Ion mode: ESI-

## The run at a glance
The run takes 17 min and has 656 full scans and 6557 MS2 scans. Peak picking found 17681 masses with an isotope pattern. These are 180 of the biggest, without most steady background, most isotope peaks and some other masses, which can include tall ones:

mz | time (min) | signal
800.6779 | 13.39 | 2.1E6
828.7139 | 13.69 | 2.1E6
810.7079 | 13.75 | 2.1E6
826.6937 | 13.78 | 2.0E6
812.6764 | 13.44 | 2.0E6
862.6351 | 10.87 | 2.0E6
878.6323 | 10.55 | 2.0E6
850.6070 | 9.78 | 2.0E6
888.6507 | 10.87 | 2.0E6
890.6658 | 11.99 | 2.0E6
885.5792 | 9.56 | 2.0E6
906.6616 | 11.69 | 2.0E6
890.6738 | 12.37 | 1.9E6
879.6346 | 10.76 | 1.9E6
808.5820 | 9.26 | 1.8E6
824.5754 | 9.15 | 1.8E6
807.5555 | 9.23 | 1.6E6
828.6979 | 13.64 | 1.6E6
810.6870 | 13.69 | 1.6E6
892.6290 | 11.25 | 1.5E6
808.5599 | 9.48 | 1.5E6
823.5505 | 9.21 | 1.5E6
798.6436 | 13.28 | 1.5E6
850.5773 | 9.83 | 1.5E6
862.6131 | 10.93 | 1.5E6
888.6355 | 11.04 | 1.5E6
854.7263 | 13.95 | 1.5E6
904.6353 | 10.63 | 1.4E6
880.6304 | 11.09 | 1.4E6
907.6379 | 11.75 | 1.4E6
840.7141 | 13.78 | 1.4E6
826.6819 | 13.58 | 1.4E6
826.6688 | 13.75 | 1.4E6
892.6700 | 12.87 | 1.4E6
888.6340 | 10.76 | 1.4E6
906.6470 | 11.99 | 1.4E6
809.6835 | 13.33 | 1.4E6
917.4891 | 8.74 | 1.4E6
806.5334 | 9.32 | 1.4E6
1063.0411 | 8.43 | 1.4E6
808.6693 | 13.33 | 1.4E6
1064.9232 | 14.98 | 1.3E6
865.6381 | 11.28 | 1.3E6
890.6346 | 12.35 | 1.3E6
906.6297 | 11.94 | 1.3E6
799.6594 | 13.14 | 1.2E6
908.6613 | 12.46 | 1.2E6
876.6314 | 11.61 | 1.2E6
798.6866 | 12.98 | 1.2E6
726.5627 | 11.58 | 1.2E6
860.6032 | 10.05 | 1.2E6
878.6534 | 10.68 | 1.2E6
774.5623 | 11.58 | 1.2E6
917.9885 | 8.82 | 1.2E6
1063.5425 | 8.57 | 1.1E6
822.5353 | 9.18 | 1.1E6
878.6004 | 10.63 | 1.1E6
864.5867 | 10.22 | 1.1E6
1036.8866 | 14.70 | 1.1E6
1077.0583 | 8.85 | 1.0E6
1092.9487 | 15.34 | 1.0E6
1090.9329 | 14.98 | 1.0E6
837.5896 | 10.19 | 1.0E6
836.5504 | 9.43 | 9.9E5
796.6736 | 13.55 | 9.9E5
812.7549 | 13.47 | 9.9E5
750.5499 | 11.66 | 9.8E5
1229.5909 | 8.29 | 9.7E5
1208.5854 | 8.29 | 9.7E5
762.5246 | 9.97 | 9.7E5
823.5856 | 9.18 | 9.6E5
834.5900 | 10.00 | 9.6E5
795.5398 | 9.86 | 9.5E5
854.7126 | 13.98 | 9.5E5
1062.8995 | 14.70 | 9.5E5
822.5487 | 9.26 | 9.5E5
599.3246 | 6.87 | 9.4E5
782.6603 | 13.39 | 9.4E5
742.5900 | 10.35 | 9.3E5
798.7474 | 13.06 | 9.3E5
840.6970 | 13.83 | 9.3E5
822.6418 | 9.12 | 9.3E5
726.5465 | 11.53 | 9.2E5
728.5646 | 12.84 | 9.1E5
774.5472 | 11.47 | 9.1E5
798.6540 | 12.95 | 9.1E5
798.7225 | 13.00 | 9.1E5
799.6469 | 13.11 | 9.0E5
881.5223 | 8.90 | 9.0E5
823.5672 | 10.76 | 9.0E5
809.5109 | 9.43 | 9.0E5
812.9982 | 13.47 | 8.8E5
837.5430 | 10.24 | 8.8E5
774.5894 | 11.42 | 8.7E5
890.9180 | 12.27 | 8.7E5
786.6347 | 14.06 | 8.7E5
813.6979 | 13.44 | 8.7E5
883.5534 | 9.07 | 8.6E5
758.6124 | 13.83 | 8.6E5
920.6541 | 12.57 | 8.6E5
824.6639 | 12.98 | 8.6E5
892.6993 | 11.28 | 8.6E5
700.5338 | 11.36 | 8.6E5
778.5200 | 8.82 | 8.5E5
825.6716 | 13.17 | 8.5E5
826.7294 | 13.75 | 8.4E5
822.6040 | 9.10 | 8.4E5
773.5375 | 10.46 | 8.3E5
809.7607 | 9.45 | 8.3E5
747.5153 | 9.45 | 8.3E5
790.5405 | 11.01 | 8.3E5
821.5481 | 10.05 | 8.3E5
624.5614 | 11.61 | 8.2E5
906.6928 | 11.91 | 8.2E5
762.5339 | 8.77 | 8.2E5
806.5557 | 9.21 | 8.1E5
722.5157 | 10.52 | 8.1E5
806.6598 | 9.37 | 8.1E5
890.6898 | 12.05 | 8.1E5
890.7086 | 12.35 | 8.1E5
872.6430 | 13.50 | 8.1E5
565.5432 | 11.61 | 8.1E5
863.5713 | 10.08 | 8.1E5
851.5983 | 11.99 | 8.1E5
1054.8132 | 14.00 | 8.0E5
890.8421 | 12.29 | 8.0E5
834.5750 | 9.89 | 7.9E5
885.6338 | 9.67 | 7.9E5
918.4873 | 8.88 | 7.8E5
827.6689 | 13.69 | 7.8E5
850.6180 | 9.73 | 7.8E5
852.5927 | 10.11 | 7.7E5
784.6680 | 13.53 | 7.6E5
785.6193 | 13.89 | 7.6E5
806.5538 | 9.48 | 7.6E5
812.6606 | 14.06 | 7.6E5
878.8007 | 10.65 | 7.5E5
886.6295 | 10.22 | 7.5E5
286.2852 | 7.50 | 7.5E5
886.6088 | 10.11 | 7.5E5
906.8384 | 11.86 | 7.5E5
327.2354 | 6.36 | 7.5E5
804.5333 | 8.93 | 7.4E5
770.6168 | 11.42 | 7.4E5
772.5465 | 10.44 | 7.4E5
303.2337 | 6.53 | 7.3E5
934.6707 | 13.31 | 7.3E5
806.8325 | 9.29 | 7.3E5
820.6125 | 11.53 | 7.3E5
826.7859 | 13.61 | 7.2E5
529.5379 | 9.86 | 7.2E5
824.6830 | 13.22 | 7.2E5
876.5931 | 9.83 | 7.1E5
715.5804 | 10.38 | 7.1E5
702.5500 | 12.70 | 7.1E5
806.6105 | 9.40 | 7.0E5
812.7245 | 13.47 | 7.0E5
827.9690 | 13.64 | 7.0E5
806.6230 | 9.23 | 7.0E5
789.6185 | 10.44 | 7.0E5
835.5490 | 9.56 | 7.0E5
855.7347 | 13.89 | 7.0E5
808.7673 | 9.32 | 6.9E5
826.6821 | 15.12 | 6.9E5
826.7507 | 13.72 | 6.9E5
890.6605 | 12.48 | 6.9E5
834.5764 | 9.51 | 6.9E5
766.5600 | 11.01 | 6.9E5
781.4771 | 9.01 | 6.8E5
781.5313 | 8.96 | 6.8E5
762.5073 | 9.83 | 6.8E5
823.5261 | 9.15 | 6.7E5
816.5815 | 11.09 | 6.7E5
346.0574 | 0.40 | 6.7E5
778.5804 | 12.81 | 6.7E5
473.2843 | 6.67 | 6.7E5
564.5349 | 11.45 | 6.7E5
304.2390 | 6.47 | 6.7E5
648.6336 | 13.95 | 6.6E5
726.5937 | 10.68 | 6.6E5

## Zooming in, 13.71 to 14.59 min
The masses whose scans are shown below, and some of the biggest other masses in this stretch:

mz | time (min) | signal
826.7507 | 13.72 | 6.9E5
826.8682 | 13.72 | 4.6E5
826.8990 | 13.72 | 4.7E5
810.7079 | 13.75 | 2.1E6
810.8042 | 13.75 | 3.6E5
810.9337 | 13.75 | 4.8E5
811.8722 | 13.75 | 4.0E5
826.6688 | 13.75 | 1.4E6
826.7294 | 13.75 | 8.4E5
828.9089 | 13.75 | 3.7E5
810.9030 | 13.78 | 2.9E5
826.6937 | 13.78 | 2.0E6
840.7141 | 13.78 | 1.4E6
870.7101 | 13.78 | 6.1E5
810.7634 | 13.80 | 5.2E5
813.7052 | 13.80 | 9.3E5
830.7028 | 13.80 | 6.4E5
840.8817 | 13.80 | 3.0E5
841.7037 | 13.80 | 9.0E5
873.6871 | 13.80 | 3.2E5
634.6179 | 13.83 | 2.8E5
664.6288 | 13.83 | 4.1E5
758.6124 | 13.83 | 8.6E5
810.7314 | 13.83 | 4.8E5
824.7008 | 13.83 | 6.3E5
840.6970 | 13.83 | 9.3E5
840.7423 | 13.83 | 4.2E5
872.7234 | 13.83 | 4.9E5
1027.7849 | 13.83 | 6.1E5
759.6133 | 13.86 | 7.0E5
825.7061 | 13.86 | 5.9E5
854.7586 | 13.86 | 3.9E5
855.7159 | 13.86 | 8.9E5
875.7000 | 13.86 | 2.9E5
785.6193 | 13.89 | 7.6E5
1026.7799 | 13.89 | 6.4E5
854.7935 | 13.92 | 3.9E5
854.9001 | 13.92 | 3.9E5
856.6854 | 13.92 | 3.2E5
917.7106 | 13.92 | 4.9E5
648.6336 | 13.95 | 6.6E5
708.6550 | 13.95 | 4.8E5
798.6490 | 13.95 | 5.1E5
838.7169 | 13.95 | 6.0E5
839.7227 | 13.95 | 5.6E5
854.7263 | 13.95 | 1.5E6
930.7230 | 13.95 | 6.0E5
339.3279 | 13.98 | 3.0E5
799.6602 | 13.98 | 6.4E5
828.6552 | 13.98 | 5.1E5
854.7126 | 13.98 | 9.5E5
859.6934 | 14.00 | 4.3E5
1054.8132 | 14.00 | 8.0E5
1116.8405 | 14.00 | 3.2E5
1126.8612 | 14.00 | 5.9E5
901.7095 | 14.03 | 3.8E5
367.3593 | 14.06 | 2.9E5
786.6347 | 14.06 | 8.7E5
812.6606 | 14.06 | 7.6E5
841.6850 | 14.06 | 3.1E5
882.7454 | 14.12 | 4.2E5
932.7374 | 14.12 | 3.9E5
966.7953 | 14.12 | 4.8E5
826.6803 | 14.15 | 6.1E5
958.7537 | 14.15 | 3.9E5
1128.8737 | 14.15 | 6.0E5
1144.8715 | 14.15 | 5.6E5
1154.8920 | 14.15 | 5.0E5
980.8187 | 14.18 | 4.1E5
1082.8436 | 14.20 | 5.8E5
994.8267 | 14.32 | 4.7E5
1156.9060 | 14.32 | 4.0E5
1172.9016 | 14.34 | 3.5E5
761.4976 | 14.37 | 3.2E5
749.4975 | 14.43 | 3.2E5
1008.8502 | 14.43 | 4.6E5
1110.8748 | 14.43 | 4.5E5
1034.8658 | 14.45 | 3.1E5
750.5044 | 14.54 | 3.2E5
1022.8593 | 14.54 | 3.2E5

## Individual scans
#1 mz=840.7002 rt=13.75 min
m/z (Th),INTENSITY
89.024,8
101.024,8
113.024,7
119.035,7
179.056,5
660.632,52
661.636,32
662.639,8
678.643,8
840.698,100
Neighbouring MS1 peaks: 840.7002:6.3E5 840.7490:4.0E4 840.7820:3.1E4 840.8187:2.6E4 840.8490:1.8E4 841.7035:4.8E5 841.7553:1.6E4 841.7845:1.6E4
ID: Ion C49H94NO9-, likely [M-H]- of C49H95NO9; structure open. (p = 0.92).
Peak formulas, by exact mass: 89.024: C3H5O3-; 101.024: C4H5O3-; 113.024: C5H5O3-; 119.035: C4H7O4-; 179.056: C6H11O6-; 660.632: C43H82NO3-; 678.643: C43H84NO4-; 840.698: C49H94NO9- precursor

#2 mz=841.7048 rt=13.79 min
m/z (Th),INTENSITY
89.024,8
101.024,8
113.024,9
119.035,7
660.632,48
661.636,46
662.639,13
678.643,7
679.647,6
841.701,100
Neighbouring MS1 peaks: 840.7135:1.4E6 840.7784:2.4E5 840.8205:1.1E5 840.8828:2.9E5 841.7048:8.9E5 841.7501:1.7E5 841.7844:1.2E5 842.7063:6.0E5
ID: Probably HexCer 43:1;O3, C49H95NO9, as [M-H]-. The selected precursor is its M+1 isotope peak. (p = 0.80) The spectrum may be mixed.

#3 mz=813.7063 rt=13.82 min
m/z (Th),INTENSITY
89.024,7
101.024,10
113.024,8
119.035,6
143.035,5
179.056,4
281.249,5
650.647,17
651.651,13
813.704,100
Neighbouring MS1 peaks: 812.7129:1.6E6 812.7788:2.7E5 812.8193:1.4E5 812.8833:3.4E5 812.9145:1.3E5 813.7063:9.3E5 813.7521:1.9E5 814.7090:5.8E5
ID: Precursor loses C6H10O5 to 651.651. The spectrum may be mixed.

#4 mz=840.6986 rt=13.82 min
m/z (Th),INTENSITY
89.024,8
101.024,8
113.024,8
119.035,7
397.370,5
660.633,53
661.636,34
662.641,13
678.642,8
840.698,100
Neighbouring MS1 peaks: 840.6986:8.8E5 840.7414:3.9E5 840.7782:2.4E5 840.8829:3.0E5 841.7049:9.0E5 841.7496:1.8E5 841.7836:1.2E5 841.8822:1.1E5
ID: Ion C49H94NO9-, likely [M-H]- of C49H95NO9; structure open. (p = 0.92) The spectrum may be mixed.
Peak formulas, by exact mass: 89.024: C3H5O3-; 101.024: C4H5O3-; 113.024: C5H5O3-; 119.035: C4H7O4-; 397.370: C25H49O3-; 660.633: C43H82NO3-; 678.642: C43H84NO4-; 840.698: C49H94NO9- precursor

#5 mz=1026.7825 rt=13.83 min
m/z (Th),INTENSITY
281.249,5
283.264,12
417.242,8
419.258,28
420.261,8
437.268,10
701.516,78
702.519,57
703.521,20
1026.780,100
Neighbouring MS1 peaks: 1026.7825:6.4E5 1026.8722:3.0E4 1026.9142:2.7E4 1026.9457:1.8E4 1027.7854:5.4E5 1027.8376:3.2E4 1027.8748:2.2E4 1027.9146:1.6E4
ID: Likely CCCCCCCCC=CCCCCCCCC(=O)OC(COC(=O)CCCCCCCCCCCCCCCCC)COP(=O)(O)OCC(NC(=O)CCCCCCCCCCCCCCC)C(=O)O or a close isomer (C58H110NO11P, [M-H]-). (p = 0.74). Likely class: Glycerophospholipids.
Peak formulas, by exact mass: 281.249: C18H33O2-; 283.264: C18H35O2-; 1026.780: C58H109NO11P- precursor

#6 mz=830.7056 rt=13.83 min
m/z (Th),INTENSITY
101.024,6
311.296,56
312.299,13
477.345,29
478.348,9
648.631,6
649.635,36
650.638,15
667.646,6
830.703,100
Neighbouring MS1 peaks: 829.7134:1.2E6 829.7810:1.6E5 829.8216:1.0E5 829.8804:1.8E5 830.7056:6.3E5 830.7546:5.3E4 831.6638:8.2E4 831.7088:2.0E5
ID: Probably HexCer 42:0;O3, C48H95NO9, as [M-H]-. The selected precursor is its M+2 isotope peak. (p = 0.78) The spectrum may be mixed.

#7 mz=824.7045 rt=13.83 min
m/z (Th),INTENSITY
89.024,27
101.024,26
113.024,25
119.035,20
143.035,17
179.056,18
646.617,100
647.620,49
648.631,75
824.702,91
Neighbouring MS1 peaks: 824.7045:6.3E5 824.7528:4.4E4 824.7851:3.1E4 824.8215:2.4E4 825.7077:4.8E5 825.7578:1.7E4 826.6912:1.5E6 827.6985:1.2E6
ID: Probably HexCer 43:1;O2, C49H95NO8, as [M-H]-. (p = 0.82).
Peak formulas, by exact mass: 89.024: C3H5O3-; 101.024: C4H5O3-; 113.024: C5H5O3-; 119.035: C4H7O4-; 143.035: C6H7O4-; 179.056: C6H11O6-; 646.617: C42H80NO3-; 648.631: C42H82NO3-; 824.702: C49H94NO8- precursor

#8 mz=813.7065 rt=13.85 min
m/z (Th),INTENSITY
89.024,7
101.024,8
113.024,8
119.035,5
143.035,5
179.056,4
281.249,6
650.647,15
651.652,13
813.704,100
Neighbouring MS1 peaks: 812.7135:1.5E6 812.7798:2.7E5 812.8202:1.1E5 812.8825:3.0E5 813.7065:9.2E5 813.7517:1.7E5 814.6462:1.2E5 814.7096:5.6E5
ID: Precursor loses C6H10O5 to 651.652. The spectrum may be mixed.

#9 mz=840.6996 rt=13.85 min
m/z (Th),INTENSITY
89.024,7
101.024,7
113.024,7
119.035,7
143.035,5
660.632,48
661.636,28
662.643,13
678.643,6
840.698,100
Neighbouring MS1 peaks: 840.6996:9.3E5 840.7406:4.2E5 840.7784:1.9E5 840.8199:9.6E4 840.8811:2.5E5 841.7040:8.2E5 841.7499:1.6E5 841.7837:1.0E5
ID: Ion C49H94NO9-, likely [M-H]- of C49H95NO9; structure open. (p = 0.92) The spectrum may be mixed.
Peak formulas, by exact mass: 89.024: C3H5O3-; 101.024: C4H5O3-; 113.024: C5H5O3-; 119.035: C4H7O4-; 143.035: C6H7O4-; 660.632: C43H82NO3-; 662.643: C43H84NO3-; 678.643: C43H84NO4-; 840.698: C49H94NO9- precursor

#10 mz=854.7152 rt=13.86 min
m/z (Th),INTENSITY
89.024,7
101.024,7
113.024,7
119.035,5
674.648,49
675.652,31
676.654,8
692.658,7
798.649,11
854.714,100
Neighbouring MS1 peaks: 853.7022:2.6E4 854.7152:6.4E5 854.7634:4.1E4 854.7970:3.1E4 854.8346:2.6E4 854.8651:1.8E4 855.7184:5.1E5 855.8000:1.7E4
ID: Ion C50H96NO9-, likely [M-H]- of C50H97NO9; structure open. (p = 0.85).
Peak formulas, by exact mass: 89.024: C3H5O3-; 101.024: C4H5O3-; 113.024: C5H5O3-; 119.035: C4H7O4-; 674.648: C44H84NO3-; 692.658: C44H86NO4-; 798.649: C46H88NO9-; 854.714: C50H96NO9- precursor

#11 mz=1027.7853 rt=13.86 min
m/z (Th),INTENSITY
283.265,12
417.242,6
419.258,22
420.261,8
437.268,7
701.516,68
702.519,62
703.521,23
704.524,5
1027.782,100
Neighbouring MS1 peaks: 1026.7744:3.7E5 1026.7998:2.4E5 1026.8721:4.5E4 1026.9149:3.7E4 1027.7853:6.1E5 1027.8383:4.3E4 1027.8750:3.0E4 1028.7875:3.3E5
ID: [M-H]- of C58H110NO11P; a weak lead is CCCCCCCCC=CCCCCCCCC(=O)OC(COC(=O)CCCCCCCCCCCCCCCCC)COP(=O)(O)OCC(NC(=O)CCCCCCCCCCCCCCC)C(=O)O or something close to it. (p = 0.68) Likely class: Glycerophospholipids. The selected precursor is its M+1 isotope peak.

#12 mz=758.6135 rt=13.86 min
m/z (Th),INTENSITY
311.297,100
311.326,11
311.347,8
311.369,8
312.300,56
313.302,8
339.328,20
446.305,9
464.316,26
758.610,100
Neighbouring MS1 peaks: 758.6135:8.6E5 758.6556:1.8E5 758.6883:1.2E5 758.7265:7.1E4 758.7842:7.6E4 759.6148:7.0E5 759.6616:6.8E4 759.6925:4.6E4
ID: Ion C43H85NO7P-, likely [M-H]- of C43H86NO7P; structure open. (p = 0.94). Likely class: Glycerophospholipids.
Peak formulas, by exact mass: 311.297: C20H39O2-; 311.369: C22H47-; 339.328: C22H43O2-; 446.305: C23H45NO5P-; 464.316: C23H47NO6P-; 758.610: C43H85NO7P- precursor

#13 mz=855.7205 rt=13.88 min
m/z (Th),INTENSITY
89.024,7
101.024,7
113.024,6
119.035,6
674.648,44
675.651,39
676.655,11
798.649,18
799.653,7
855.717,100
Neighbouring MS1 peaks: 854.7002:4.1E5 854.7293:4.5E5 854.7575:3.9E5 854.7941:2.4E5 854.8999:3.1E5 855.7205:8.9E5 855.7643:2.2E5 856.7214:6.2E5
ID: Probably HexCer 44:1;O3, C50H97NO9, as [M-H]-. The selected precursor is its M+1 isotope peak. (p = 0.77) The spectrum may be mixed.

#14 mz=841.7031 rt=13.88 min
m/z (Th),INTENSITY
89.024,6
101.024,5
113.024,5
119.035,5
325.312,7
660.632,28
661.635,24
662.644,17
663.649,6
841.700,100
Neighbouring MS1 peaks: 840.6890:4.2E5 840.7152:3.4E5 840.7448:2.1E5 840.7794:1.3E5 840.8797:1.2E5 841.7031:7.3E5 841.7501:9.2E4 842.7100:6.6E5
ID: Probably HexCer 43:1;O3, C49H95NO9, as [M-H]-. The selected precursor is its M+1 isotope peak. (p = 0.80)

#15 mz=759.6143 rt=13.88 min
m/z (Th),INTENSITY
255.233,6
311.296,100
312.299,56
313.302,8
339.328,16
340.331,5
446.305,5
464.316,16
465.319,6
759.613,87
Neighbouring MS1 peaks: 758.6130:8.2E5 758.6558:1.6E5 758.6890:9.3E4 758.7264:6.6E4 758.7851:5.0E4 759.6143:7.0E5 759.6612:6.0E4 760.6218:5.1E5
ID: Probably PE O-38:1, C43H86NO7P, as [M-H]-. The selected precursor is its M+1 isotope peak. (p = 0.87)

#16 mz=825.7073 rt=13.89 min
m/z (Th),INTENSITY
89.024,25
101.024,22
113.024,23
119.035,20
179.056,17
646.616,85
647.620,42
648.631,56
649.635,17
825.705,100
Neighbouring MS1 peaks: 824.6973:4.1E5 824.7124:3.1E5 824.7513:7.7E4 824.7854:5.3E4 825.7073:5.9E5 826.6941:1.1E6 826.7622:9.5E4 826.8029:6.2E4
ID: Probably HexCer 43:1;O2, C49H95NO8, as [M-H]-. The selected precursor is its M+1 isotope peak. (p = 0.76)

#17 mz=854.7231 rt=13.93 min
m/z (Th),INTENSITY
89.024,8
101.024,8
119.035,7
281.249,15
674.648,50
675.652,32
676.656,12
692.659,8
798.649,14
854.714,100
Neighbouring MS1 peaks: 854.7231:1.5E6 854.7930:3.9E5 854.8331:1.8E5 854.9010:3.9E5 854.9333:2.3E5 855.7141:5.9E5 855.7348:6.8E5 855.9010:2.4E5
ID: Ion C50H96NO9-, likely [M-H]- of C50H97NO9; structure open. (p = 0.86) The spectrum may be mixed.
Peak formulas, by exact mass: 89.024: C3H5O3-; 101.024: C4H5O3-; 119.035: C4H7O4-; 281.249: C18H33O2-; 674.648: C44H84NO3-; 692.659: C44H86NO4-; 798.649: C46H88NO9-; 854.714: C50H96NO9- precursor

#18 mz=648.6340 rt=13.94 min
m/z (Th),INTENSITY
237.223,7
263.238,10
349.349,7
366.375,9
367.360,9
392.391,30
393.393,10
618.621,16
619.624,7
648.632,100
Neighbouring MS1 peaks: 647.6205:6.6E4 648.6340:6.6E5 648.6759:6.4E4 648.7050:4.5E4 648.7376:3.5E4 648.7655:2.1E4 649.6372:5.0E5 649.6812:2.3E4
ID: C42H83NO3, seen as [M-H]-: Cer 42:1;O2. Only the total of carbons and double bonds is known.
Peak formulas, by exact mass: 237.223: C16H29O-; 263.238: C18H31O-; 349.349: C24H45O-; 366.375: C24H48NO-; 367.360: C24H47O2-; 392.391: C26H50NO-; 648.632: C42H82NO3- precursor

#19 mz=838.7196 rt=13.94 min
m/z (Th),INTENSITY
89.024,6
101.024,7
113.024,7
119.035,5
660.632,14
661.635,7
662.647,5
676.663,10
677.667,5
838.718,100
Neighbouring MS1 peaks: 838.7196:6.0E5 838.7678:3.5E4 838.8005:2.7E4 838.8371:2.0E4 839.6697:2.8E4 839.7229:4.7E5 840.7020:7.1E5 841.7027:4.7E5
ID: Ion C50H96NO8-, likely [M-H]- of C50H97NO8; structure open. (p = 0.76). Likely class: Sphingolipids.
Peak formulas, by exact mass: 89.024: C3H5O3-; 101.024: C4H5O3-; 113.024: C5H5O3-; 119.035: C4H7O4-; 660.632: C43H82NO3-; 662.647: C43H84NO3-; 676.663: C44H86NO3-; 838.718: C50H96NO8- precursor

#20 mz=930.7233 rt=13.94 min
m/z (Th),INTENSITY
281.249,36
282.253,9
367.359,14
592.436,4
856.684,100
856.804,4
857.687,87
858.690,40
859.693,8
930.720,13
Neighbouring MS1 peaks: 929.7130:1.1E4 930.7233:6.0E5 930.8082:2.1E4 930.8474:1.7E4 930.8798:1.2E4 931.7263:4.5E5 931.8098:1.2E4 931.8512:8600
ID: phosphatidylcholine; PC 18:1_24:0; C50H98NO8P; [M+CH3COO]-.
Peak formulas, by exact mass: 281.249: C18H33O2-; 367.359: C24H47O2-; 930.720: C52H101NO10P- precursor

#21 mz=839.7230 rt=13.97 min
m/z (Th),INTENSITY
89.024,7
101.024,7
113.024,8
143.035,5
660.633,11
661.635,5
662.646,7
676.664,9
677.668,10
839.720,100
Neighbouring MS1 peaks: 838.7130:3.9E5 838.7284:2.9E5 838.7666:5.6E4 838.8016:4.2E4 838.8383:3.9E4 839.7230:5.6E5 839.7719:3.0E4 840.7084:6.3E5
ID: Probably HexCer 44:1;O2, C50H97NO8, as [M-H]-. The selected precursor is its M+1 isotope peak. (p = 0.71)

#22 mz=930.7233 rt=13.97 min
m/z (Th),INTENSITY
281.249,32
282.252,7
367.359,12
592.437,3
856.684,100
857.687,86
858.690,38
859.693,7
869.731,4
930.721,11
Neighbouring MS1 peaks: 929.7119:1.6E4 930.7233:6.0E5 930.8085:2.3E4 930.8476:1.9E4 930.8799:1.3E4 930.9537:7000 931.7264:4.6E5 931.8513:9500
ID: [M+CH3COO]- of PC 18:1_24:0, C50H98NO8P (rule-based lipid annotation). Chain lengths come from the fragments; sn-positions and double-bond positions are open.
Peak formulas, by exact mass: 281.249: C18H33O2-; 367.359: C24H47O2-; 930.721: C52H101NO10P- precursor

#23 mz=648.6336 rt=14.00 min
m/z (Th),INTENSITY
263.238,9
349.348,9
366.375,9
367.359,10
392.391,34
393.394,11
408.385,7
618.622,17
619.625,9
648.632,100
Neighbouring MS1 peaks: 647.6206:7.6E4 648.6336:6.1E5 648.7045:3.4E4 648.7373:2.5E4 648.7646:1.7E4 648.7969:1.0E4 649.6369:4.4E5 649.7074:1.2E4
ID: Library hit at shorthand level: Cer 42:1;O2 | C42H83NO3 | [M-H]-.
Peak formulas, by exact mass: 263.238: C18H31O-; 349.348: C24H45O-; 366.375: C24H48NO-; 367.359: C24H47O2-; 392.391: C26H50NO-; 408.385: C26H50NO2-; 648.632: C42H82NO3- precursor

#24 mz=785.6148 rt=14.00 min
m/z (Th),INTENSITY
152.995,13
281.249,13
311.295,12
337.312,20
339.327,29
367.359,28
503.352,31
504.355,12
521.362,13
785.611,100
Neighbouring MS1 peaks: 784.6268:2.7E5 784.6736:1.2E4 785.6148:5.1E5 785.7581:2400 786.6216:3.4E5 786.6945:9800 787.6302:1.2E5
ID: phosphatidic acid; PA 42:1; C45H87O8P; [M-H]-.
Peak formulas, by exact mass: 152.995: C3H6O5P-; 281.249: C18H33O2-; 311.295: C20H39O2-; 337.312: C22H41O2-; 339.327: C22H43O2-; 367.359: C24H47O2-; 503.352: C27H52O6P-; 521.362: C27H54O7P-; 785.611: C45H86O8P- precursor

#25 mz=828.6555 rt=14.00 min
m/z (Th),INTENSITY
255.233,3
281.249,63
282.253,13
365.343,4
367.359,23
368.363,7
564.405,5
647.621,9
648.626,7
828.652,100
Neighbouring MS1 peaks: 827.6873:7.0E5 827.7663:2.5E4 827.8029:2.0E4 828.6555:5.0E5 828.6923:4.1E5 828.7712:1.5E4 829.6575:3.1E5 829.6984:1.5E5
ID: Ion C47H91NO8P-, likely [M-H]- of C47H92NO8P; structure open. (p = 0.93). Likely class: Glycerophospholipids.
Peak formulas, by exact mass: 255.233: C16H31O2-; 281.249: C18H33O2-; 365.343: C24H45O2-; 367.359: C24H47O2-; 564.405: C29H59NO7P-; 828.652: C47H91NO8P- precursor

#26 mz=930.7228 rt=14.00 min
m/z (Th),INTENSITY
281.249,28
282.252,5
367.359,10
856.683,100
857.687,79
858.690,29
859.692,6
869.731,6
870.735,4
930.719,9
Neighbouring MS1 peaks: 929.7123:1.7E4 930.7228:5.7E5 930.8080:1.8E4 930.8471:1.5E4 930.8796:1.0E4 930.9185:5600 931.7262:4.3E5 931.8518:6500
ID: Fragments are those of a phosphatidylcholine. Mass fits PC 18:1_24:0, C50H98NO8P, as [M+CH3COO]-.
Peak formulas, by exact mass: 281.249: C18H33O2-; 367.359: C24H47O2-; 930.719: C52H101NO10P- precursor

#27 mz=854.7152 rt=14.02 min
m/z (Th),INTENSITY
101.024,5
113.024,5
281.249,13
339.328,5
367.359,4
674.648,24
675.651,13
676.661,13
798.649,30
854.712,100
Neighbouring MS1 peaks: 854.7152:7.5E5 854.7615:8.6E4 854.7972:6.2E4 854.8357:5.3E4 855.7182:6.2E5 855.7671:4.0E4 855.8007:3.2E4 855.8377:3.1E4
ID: Ion C50H96NO9-, likely [M-H]- of C50H97NO9; structure open. (p = 0.85).
Peak formulas, by exact mass: 101.024: C4H5O3-; 113.024: C5H5O3-; 281.249: C18H33O2-; 339.328: C22H43O2-; 367.359: C24H47O2-; 674.648: C44H84NO3-; 676.661: C44H86NO3-; 798.649: C46H88NO9-; 854.712: C50H96NO9- precursor

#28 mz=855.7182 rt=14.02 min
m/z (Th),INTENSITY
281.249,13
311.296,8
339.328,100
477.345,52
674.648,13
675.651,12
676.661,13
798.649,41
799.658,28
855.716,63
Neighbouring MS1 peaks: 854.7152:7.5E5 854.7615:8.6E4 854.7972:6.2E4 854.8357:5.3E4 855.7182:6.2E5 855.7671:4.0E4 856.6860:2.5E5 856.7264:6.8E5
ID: Probably HexCer 44:1;O3, C50H97NO9, as [M-H]-. The selected precursor is its M+1 isotope peak. (p = 0.78)

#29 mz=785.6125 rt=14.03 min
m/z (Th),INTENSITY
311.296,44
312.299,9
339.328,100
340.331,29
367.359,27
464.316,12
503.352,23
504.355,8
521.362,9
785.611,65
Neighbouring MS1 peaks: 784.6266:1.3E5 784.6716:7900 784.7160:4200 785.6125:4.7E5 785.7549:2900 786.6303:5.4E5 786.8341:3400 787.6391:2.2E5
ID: Ion C45H86O8P-, likely [M-H]- of C45H87O8P; structure open. (p = 0.98).
Peak formulas, by exact mass: 311.296: C20H39O2-; 339.328: C22H43O2-; 367.359: C24H47O2-; 503.352: C27H52O6P-; 521.362: C27H54O7P-; 785.611: C45H86O8P- precursor

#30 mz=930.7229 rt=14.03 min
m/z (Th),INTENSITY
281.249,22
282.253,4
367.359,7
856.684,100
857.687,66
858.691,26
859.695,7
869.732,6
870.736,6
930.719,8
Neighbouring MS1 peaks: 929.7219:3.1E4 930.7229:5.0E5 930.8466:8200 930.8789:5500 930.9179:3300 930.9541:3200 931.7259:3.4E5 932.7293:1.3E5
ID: Level 3: PC 18:1_24:0 | C50H98NO8P | [M+CH3COO]-.
Peak formulas, by exact mass: 281.249: C18H33O2-; 367.359: C24H47O2-; 930.719: C52H101NO10P- precursor

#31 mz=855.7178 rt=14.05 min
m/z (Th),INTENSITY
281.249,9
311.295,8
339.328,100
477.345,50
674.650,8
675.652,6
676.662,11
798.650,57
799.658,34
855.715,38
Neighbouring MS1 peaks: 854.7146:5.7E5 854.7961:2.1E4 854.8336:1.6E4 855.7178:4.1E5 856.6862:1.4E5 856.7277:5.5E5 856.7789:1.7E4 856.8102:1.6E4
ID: Probably HexCer 44:1;O3, C50H97NO9, as [M-H]-. The selected precursor is its M+1 isotope peak. (p = 0.78)

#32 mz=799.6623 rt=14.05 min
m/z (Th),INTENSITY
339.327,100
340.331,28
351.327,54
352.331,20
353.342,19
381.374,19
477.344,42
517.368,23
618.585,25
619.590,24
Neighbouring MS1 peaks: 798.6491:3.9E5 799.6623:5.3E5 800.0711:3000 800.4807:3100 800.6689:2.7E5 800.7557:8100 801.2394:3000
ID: Precursor loses C6H12O6 to 619.590.

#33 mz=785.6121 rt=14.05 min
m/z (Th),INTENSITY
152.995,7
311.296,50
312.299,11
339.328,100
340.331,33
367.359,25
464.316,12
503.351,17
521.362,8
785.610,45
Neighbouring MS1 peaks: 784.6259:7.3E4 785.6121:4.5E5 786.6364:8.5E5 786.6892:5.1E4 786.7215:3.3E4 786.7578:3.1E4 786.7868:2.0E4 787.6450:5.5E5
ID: Ion C45H86O8P-, likely [M-H]- of C45H87O8P; structure open. (p = 0.98).
Peak formulas, by exact mass: 152.995: C3H6O5P-; 311.296: C20H39O2-; 339.328: C22H43O2-; 367.359: C24H47O2-; 503.351: C27H52O6P-; 521.362: C27H54O7P-; 785.610: C45H86O8P- precursor

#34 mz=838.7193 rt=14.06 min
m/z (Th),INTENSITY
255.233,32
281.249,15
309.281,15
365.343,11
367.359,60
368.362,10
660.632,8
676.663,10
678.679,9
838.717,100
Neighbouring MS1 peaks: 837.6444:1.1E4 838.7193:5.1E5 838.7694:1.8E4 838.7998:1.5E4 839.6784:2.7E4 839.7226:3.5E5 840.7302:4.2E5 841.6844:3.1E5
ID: Best ion formula, uncertain: C50H96NO8-. (p = 0.52).
Peak formulas, by exact mass: 255.233: C16H31O2-; 281.249: C18H33O2-; 309.281: C20H37O2-; 365.343: C24H45O2-; 367.359: C24H47O2-; 660.632: C43H82NO3-; 676.663: C44H86NO3-; 678.679: C44H88NO3-; 838.717: C50H96NO8- precursor

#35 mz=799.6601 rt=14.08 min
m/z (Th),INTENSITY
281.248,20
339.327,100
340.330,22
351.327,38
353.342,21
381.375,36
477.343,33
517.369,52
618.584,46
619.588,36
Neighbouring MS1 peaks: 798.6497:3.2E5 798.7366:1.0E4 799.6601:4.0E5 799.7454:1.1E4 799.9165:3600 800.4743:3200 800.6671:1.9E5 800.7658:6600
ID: Precursor loses C6H12O6 to 619.588.

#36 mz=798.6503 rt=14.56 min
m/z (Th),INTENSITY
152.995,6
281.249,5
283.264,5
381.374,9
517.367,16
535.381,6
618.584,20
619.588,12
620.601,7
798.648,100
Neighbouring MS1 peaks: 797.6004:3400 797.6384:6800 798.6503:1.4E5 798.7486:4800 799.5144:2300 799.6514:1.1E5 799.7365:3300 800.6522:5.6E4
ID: This mass peaks at the same time as that of scan 10, whose fragments include this mass, so it may be a piece broken off in the ion source. From this scan alone: Probably HexCer 40:1;O3, C46H89NO9, as [M-H]-. (p = 0.81).
Peak formulas, by exact mass: 281.249: C18H33O2-; 283.264: C18H35O2-; 381.374: C25H49O2-; 535.381: C28H55O9-; 618.584: C40H76NO3-; 619.588: C44H75O-; 620.601: C40H78NO3-; 798.648: C46H88NO9- precursor

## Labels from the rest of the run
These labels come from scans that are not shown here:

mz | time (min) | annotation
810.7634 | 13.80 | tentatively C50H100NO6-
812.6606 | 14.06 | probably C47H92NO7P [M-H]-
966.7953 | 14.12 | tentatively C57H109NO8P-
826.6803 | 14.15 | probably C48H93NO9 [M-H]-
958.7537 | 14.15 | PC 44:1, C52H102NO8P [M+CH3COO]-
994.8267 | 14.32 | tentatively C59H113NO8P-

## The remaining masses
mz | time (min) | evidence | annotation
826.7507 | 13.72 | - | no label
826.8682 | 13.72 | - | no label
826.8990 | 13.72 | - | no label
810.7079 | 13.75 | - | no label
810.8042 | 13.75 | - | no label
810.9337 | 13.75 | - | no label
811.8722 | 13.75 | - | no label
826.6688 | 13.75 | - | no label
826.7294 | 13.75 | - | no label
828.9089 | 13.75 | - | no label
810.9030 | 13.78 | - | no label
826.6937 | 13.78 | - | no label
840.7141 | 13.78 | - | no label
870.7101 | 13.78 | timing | probably [M+HCOO]- of the molecule that gives 824.7008 (likely HexCer 43:1;O2)
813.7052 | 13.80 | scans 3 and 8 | no label
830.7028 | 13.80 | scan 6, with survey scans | probably an isotope peak of 828.6979
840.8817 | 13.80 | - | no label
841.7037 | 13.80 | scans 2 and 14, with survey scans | probably an isotope peak of 840.7141
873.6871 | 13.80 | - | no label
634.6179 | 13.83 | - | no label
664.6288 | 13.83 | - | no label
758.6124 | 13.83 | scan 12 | probably C43H86NO7P [M-H]-
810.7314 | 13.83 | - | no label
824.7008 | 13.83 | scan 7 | likely HexCer 43:1;O2, C49H95NO8 [M-H]-
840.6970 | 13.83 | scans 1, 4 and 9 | probably C49H95NO9 [M-H]-
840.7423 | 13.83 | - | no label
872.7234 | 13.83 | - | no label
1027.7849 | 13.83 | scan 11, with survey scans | probably an isotope peak of 1026.7799
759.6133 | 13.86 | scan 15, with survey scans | probably an isotope peak of 758.6124
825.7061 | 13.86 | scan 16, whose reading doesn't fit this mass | no label
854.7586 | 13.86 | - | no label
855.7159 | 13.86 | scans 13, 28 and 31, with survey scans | probably an isotope peak of 854.7126
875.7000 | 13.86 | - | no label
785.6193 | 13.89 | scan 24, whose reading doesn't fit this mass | no label
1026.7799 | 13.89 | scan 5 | likely CCCCCCCCC=CCCCCCCCC(=O)OC(COC(=O)CCCCCCCCCCCCCCCCC)COP(=O)(O)OCC(NC(=O)CCCCCCCCCCCCCCC)C(=O)O or an isomer, C58H110NO11P [M-H]-
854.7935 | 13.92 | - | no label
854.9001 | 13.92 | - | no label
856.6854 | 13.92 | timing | probably an in-source fragment of the molecule that gives 930.7230 (PC 18:1_24:0)
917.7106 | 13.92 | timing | probably [M+NO3]- of the molecule that gives 854.7126 (C50H97NO9)
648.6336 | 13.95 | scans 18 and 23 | putatively Cer 42:1;O2, C42H83NO3 [M-H]-
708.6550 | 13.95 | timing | probably [M+CH3COO]- of the molecule that gives 648.6336 (putatively Cer 42:1;O2)
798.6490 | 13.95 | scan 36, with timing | likely HexCer 40:1;O3, C46H89NO9 [M-H]-, though it may just be an in-source fragment of the molecule that gives 854.7126 (C50H97NO9)
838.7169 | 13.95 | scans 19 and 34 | probably C50H97NO8 [M-H]-
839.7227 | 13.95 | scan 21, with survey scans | probably an isotope peak of 838.7169
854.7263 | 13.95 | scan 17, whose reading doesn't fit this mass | no label
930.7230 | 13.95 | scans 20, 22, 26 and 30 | PC 18:1_24:0, C50H98NO8P [M+CH3COO]-
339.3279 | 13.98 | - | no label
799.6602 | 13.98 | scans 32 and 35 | no label
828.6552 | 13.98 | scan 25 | probably C47H92NO8P [M-H]-
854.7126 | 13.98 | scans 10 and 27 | probably C50H97NO9 [M-H]-
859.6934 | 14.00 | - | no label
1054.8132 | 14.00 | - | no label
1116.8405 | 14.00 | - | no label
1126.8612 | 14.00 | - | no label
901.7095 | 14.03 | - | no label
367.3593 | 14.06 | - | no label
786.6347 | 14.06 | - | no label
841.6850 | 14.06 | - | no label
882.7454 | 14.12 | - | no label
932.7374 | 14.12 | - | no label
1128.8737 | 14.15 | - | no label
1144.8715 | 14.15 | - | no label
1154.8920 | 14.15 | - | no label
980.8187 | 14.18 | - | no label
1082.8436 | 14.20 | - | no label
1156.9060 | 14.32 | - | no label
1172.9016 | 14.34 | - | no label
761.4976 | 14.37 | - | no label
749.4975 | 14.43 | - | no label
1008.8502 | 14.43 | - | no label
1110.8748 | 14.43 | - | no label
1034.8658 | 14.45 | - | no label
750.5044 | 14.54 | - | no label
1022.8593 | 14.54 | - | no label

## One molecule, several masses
- At 13.83 min, 2 masses probably come from one molecule, likely HexCer 43:1;O2 (C49H95NO8): 824.7008 [M-H]- and 870.7101 [M+HCOO]-.
- At 13.95 min, 2 masses probably come from one molecule, putatively Cer 42:1;O2 (C42H83NO3): 648.6336 [M-H]- and 708.6550 [M+CH3COO]-.
- At 13.95 min, 2 masses probably come from one molecule, PC 18:1_24:0 (C50H98NO8P): 930.7230 [M+CH3COO]- and 856.6854 fragment.
- At 13.98 min, 2 masses probably come from one molecule, C50H97NO9: 854.7126 [M-H]- and 917.7106 [M+NO3]-.